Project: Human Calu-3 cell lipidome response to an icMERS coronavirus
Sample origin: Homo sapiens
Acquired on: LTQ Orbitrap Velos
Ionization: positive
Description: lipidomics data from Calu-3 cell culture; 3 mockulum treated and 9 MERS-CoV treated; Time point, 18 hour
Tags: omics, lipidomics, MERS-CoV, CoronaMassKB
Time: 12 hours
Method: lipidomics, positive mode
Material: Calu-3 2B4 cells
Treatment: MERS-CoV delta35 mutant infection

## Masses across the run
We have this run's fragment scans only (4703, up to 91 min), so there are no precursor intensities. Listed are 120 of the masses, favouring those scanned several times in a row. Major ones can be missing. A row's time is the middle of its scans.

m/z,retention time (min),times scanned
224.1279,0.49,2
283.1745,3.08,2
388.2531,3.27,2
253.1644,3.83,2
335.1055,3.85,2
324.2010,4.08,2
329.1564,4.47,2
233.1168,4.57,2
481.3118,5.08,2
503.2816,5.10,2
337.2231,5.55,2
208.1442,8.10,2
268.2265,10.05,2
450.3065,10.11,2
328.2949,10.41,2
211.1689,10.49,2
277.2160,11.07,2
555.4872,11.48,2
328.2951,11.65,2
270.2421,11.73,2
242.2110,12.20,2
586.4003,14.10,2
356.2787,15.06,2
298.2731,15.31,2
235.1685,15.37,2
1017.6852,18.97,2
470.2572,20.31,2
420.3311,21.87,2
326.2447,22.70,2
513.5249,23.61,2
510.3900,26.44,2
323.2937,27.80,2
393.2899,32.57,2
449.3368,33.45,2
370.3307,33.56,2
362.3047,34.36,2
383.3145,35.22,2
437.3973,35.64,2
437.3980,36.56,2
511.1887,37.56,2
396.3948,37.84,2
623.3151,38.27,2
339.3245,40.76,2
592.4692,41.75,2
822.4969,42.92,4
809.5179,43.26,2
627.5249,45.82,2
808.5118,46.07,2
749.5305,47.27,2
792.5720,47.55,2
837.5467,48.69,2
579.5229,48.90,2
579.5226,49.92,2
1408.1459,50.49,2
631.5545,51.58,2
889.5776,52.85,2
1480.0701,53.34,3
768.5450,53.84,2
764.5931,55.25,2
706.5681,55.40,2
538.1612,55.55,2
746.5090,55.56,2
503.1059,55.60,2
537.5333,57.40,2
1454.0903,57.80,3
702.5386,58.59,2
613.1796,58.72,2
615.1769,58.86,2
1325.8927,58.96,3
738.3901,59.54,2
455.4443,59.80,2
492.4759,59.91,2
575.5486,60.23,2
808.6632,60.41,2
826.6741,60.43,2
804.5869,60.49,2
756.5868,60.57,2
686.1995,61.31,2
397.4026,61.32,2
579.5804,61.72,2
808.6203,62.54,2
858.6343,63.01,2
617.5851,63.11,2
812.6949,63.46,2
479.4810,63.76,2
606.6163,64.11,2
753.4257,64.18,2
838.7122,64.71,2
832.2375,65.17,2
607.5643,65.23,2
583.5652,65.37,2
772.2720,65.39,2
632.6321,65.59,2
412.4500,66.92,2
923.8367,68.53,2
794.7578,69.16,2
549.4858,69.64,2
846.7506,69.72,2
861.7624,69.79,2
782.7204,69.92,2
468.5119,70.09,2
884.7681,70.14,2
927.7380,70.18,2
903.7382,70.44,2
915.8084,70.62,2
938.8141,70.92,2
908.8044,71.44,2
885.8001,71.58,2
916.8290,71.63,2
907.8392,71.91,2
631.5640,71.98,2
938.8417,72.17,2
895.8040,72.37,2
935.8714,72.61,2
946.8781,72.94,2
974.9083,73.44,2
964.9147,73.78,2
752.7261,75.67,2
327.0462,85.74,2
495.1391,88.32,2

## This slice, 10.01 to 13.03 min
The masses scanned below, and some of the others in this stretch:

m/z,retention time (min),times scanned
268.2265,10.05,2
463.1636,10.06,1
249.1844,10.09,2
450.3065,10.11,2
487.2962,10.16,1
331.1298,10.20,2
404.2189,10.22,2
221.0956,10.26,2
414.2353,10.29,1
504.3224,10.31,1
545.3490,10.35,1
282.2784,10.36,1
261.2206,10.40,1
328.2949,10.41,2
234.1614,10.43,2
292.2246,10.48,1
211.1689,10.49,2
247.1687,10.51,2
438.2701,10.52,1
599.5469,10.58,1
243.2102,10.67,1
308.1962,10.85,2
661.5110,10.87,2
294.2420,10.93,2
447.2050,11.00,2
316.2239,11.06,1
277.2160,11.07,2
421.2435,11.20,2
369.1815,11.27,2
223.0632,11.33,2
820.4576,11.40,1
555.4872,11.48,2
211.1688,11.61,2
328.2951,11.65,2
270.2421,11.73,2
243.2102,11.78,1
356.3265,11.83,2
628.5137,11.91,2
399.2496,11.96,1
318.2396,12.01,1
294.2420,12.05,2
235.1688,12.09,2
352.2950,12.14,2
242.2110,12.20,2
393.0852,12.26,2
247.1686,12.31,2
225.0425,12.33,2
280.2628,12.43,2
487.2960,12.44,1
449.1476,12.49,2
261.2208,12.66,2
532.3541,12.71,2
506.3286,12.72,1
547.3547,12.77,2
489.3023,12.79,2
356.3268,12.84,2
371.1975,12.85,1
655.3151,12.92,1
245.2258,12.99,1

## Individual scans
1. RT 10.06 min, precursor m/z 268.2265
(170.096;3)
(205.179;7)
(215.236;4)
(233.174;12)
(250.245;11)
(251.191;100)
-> The ion is C16H30NO2+. A better scan would help confirm this. Some main peaks are unassigned, so the spectrum may be mixed.

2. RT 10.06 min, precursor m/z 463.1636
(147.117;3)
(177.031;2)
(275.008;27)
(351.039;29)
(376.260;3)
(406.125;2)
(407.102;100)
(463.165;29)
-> Losses from the precursor: C4H8 to 407.102. Tentative formulas, best first: C20H33O8P2+, score 0.30; C25H29NaO5P+, score 0.08. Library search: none.

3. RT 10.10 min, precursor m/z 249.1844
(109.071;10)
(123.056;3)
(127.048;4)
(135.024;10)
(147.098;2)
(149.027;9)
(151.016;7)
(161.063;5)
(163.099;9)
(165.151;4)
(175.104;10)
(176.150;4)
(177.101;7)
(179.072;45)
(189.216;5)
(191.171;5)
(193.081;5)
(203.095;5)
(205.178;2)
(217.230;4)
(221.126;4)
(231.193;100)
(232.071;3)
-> The ion is C16H25O2+. A better scan would help confirm this. Some main peaks are unassigned, so the spectrum may be mixed.

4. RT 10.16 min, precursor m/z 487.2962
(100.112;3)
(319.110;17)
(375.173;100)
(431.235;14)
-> [M+H]+ of C29H43O4P; best candidate, uncertain: CC(C)(C)c1cc2c(c(C(C)(C)C)c1)OP(=O)(O)Oc1c(cc(C(C)(C)C)cc1C(C)(C)C)C2. Estimated probability 0.52. Likely class: Organic phosphoric acids and derivatives.
Fragment ions: 319.110: C17H20O4P+ (loss of C12H24); 375.173: C21H28O4P+ (loss of C8H16); 431.235: C25H36O4P+ (loss of C4H8)
Ranked candidates for C29H43O4P [M+H]+: CC(C)(C)c1cc2c(c(C(C)(C)C)c1)OP(=O)(O)Oc1c(cc(C(C)(C)C)cc1C(C)(C)C)C2 (0.52); other (0.48)

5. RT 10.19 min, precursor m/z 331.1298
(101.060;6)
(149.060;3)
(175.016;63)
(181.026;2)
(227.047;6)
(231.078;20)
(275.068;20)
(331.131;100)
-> Best ion formula, uncertain: C15H24O6P+. Estimated probability 0.50.
Fragment ions: 101.060: C5H9O2+; 149.060: C9H9O2+ (loss of C6H15O4P); 175.016: C6H8O4P+ (loss of C9H16O2); 227.047: C10H12O4P+ (loss of C5H12O2); 231.078: C10H16O4P+ (loss of C5H8O2); 275.068: C11H16O6P+ (loss of C4H8); 331.131: precursor
Ranked candidates for C15H23O6P [M+H]+: CCCCOP(=O)(OCC1(CO)COC1)Oc1ccccc1 (in silico) (0.15); other (0.85)

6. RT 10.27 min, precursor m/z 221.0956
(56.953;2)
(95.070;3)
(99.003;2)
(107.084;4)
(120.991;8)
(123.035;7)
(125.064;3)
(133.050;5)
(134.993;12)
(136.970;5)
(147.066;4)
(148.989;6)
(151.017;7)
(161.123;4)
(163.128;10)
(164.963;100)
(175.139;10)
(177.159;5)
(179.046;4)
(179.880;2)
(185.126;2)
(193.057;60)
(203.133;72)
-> The ion is C16H13O+. A better scan would help confirm this. Some main peaks are unassigned, so the spectrum may be mixed.

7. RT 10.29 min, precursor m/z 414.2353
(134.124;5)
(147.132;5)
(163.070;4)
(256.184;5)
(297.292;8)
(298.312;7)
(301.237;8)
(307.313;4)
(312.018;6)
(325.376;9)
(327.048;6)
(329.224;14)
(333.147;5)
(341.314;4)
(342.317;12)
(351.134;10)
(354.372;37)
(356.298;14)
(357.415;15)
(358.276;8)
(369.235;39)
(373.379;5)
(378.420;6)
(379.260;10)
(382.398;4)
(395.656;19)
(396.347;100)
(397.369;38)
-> Best ion formula, uncertain: C21H33N3NaO4+. This ion alone may not settle the call.

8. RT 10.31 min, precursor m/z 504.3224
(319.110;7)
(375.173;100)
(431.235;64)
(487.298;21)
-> Best ion formula, uncertain: C29H47NO4P+. Estimated probability 0.59.
Fragment ions: 319.110: C17H20O4P+ (loss of C12H27N); 375.173: C21H28O4P+ (loss of C8H19N); 431.235: C25H36O4P+ (loss of C4H11N); 487.298: C29H44O4P+ (loss of NH3)
Ranked candidates for C29H43O4P [M+NH4]+: CC(C)(C)c1cc2c(c(C(C)(C)C)c1)OP(=O)(O)Oc1c(cc(C(C)(C)C)cc1C(C)(C)C)C2 (0.47); other (0.53)

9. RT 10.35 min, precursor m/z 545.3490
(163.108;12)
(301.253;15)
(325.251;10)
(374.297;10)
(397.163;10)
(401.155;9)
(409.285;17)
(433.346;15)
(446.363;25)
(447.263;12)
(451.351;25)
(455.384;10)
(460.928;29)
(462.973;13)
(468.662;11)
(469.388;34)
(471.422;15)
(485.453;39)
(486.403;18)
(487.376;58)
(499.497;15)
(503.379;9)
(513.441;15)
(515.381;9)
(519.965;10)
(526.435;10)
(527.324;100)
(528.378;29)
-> Best ion formula, uncertain: C31H50N2O4P+. This ion alone may not settle the call. Some main peaks are unassigned, so the spectrum may be mixed.

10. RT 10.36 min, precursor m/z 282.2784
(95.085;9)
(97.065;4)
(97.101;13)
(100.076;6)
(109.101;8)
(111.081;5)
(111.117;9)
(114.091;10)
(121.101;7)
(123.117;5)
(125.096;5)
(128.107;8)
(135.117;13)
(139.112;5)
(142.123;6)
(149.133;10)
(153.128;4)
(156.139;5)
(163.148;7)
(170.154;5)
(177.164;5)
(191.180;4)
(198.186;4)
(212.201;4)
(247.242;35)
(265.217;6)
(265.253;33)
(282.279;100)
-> A weak lead: FA 18:1 amide, C18H35NO, [M+H]+. Estimated probability 0.61.
Fragment ions: 95.085: C7H11+ (loss of C11H25NO); 97.065: C6H9O+ (loss of C12H27N); 97.101: C7H13+ (loss of C11H23NO); 100.076: C5H10NO+ (loss of C13H26); 109.101: C8H13+ (loss of C10H23NO); 111.081: C7H11O+ (loss of C11H25N); 111.117: C8H15+ (loss of C10H21NO); 114.091: C6H12NO+ (loss of C12H24); 121.101: C9H13+; 123.117: C9H15+ (loss of C9H21NO); 125.096: C8H13O+ (loss of C10H23N); 128.107: C7H14NO+ (loss of C11H22); 135.117: C10H15+; 139.112: C9H15O+ (loss of C9H21N); 142.123: C8H16NO+ (loss of C10H20); 149.133: C11H17+; 153.128: C10H17O+ (loss of C8H19N); 156.139: C9H18NO+ (loss of C9H18); 170.154: C10H20NO+ (loss of C8H16); 198.186: C12H24NO+ (loss of C6H12); 212.201: C13H26NO+ (loss of C5H10); 247.242: C18H31+ (loss of H2O + NH3); 265.253: C18H33O+ (loss of NH3); 282.279: precursor

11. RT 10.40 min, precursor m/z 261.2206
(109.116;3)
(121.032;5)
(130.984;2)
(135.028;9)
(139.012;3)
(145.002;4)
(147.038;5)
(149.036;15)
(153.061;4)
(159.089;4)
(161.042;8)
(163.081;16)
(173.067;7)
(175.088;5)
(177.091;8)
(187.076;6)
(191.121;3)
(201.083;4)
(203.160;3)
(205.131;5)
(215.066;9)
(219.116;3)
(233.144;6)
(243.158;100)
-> The ion is C18H29O+. A better scan would help confirm this. Some main peaks are unassigned, so the spectrum may be mixed.

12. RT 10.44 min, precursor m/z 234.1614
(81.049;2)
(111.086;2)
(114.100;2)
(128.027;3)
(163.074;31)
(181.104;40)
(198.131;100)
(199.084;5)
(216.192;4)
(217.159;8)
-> Best ion formula, uncertain: C12H25ClNO+. A better scan would help confirm this. Some main peaks are unassigned, so the spectrum may be mixed.

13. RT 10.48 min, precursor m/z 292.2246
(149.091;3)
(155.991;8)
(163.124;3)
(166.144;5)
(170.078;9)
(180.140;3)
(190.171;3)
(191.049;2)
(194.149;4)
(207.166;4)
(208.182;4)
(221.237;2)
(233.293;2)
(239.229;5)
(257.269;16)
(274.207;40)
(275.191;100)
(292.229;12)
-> Best ion formula, uncertain: C16H31NNaO2+. This ion alone may not settle the call. Some main peaks are unassigned, so the spectrum may be mixed.

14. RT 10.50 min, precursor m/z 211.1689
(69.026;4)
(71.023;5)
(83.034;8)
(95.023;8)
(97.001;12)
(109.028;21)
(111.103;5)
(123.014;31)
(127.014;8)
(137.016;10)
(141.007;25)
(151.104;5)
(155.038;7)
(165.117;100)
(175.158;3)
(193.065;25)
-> Best ion formula, uncertain: C13H23O2+. A better scan would help confirm this. Some main peaks are unassigned, so the spectrum may be mixed.

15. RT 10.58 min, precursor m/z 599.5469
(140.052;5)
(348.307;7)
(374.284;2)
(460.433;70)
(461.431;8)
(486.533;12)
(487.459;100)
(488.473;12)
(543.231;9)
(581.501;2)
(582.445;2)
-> Best ion formula, uncertain: C35H67N8+. A better scan would help confirm this.

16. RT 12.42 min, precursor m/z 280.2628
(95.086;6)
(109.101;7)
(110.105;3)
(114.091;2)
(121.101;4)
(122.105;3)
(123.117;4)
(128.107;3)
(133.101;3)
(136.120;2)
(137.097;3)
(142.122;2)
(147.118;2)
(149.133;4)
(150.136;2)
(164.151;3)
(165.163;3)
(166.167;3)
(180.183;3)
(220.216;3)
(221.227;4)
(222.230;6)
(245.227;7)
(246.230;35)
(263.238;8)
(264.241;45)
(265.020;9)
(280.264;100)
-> Best ion formula, uncertain: C18H34NO+.

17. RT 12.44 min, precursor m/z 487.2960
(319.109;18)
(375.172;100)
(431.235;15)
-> [M+H]+ of C29H43O4P; best candidate, uncertain: CC(C)(C)c1cc2c(c(C(C)(C)C)c1)OP(=O)(O)Oc1c(cc(C(C)(C)C)cc1C(C)(C)C)C2. Estimated probability 0.54. Likely class: Organic phosphoric acids and derivatives.
Fragment ions: 319.109: C17H20O4P+ (loss of C12H24); 375.172: C21H28O4P+ (loss of C8H16); 431.235: C25H36O4P+ (loss of C4H8)
Ranked candidates for C29H43O4P [M+H]+: CC(C)(C)c1cc2c(c(C(C)(C)C)c1)OP(=O)(O)Oc1c(cc(C(C)(C)C)cc1C(C)(C)C)C2 (0.54); CC(C)(C)c1ccc2c(C(C)(C)C)c1Cc1c(C(C)(C)C)ccc(c1C(C)(C)C)OP(=O)(O)O2 (0.04); COP1(=O)Oc2c(cc(C(C)(C)C)cc2C(C)(C)C)-c2cc(C(C)(C)C)cc(C(C)(C)C)c2O1 (0.04); CC(C)(C)c1cc2c(c(C(C)(C)C)c1)Cc1c(cc(C(C)(C)C)cc1C(C)(C)C)OP(=O)(O)O2 (0.04); other (0.34)

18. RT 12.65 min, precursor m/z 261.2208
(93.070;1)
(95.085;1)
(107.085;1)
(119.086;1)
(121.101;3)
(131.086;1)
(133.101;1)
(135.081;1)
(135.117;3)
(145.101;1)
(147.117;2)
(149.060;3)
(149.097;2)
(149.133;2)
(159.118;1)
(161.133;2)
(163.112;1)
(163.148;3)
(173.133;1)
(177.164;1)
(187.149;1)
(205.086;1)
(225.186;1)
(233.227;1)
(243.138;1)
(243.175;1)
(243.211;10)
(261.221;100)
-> A weak lead: FA 18:3, C18H30O2, [M+H-H2O]+. Estimated probability 0.53.
Fragment ions: 93.070: C7H9+ (loss of C11H20O); 95.085: C7H11+ (loss of C11H18O); 107.085: C8H11+ (loss of C10H18O); 119.086: C9H11+ (loss of C9H18O); 121.101: C9H13+ (loss of C9H16O); 131.086: C10H11+ (loss of C8H18O); 133.101: C10H13+ (loss of C8H16O); 135.081: C9H11O+ (loss of C9H18); 135.117: C10H15+ (loss of C8H14O); 145.101: C11H13+ (loss of C7H16O); 147.117: C11H15+ (loss of C7H14O); 149.097: C10H13O+ (loss of C8H16); 149.133: C11H17+ (loss of C7H12O); 159.118: C12H15+ (loss of C6H14O); 161.133: C12H17+ (loss of C6H12O); 163.112: C11H15O+ (loss of C7H14); 163.148: C12H19+ (loss of C6H10O); 173.133: C13H17+ (loss of C5H12O); 177.164: C13H21+ (loss of C5H8O); 187.149: C14H19+ (loss of C4H10O); 233.227: C17H29+ (loss of CO); 243.211: C18H27+ (loss of H2O); 261.221: precursor

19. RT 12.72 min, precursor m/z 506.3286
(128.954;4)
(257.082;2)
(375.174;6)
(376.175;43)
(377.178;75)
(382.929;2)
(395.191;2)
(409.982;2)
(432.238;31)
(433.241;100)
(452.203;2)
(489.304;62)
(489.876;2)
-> Losses from the precursor: NH3 to 489.304. Tentative formulas, best first: C29H48NO4S+, score 0.49; C23H49NNaO9+, score 0.09. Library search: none.

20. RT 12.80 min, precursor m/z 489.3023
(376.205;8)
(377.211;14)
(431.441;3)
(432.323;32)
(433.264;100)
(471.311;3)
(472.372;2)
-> Best ion formula, uncertain: C29H44O4P+. The selected precursor is its M+2 isotope peak.

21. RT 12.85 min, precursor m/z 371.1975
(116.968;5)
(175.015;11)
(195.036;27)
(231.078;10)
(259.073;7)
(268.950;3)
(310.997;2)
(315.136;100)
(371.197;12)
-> Losses from the precursor: C4H8 to 315.136. Tentative formulas, best first: C19H32O5P+, score 0.32. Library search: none.

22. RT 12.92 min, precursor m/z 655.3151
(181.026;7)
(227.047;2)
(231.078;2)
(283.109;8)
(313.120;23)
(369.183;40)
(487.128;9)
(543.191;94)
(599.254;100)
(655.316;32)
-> Losses from the precursor: C4H8 to 599.254. Tentative formulas, best first: C40H44N2NaO5+, score 0.15. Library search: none.

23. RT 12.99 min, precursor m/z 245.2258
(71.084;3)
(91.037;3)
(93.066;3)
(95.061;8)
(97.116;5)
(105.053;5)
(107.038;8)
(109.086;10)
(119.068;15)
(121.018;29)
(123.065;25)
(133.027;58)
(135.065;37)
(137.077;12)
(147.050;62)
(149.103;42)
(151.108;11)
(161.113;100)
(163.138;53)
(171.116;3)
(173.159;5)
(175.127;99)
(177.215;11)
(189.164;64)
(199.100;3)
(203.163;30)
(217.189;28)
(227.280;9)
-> The ion is C18H29+. A better scan would help confirm this. Some main peaks are unassigned, so the spectrum may be mixed.

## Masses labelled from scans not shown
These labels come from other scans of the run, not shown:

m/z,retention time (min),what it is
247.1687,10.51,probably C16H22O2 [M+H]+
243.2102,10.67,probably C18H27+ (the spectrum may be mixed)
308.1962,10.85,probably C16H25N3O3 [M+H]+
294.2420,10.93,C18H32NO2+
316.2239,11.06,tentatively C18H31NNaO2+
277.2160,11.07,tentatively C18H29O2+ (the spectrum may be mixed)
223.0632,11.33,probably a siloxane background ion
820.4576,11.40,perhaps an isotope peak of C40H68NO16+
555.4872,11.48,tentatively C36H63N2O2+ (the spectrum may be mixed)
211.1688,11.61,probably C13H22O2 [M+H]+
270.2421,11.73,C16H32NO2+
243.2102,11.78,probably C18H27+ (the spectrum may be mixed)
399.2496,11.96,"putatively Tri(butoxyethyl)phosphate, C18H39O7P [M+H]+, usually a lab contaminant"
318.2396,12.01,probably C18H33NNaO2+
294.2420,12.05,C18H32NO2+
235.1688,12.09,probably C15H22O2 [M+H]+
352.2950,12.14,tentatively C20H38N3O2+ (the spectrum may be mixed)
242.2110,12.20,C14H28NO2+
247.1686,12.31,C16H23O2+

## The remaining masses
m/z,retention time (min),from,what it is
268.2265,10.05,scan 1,probably C16H30NO2+ (the spectrum may be mixed)
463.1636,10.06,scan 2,not assigned
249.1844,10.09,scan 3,probably C16H25O2+ (the spectrum may be mixed)
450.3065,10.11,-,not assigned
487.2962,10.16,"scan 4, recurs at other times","tentatively CC(C)(C)c1cc2c(c(C(C)(C)C)c1)OP(=O)(O)Oc1c(cc(C(C)(C)C)cc1C(C)(C)C)C2, C29H43O4P [M+H]+, usually a lab contaminant (perhaps background, or a peak's tail)"
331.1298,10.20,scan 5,tentatively C15H24O6P+
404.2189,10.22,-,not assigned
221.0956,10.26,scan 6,probably C16H13O+ (the spectrum may be mixed)
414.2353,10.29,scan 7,tentatively C21H33N3NaO4+
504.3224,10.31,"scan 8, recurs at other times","tentatively C29H47NO4P+ (perhaps background, or a peak's tail)"
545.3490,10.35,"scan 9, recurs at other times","tentatively C31H50N2O4P+ (the spectrum may be mixed) (perhaps background, or a peak's tail)"
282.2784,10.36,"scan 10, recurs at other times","tentatively FA 18:1 amide, C18H35NO [M+H]+, usually a lab contaminant (perhaps background, or a peak's tail)"
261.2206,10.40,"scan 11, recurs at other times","probably C18H29O+ (the spectrum may be mixed) (perhaps background, or a peak's tail)"
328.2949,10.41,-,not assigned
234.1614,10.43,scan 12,tentatively C12H25ClNO+ (the spectrum may be mixed)
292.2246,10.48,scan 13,tentatively C16H31NNaO2+ (the spectrum may be mixed)
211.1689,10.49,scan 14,tentatively C13H23O2+ (the spectrum may be mixed)
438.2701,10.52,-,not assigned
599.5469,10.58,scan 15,tentatively C35H67N8+
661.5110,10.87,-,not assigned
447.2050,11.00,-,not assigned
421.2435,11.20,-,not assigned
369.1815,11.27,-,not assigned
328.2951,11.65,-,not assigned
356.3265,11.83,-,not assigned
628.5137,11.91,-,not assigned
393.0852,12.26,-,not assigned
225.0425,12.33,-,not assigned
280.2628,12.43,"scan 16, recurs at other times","tentatively C18H34NO+ (perhaps background, or a peak's tail)"
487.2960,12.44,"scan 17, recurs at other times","tentatively CC(C)(C)c1cc2c(c(C(C)(C)C)c1)OP(=O)(O)Oc1c(cc(C(C)(C)C)cc1C(C)(C)C)C2, C29H43O4P [M+H]+, usually a lab contaminant (perhaps background, or a peak's tail)"
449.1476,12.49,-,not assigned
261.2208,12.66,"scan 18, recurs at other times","tentatively FA 18:3, C18H30O2 [M+H-H2O]+ (perhaps background, or a peak's tail)"
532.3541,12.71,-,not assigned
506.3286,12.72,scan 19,not assigned
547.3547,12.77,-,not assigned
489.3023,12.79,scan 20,perhaps an isotope peak of C29H44O4P+
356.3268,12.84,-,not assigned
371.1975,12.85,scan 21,not assigned
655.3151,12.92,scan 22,not assigned
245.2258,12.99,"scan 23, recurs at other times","probably C18H29+ (the spectrum may be mixed) (perhaps background, or a peak's tail)"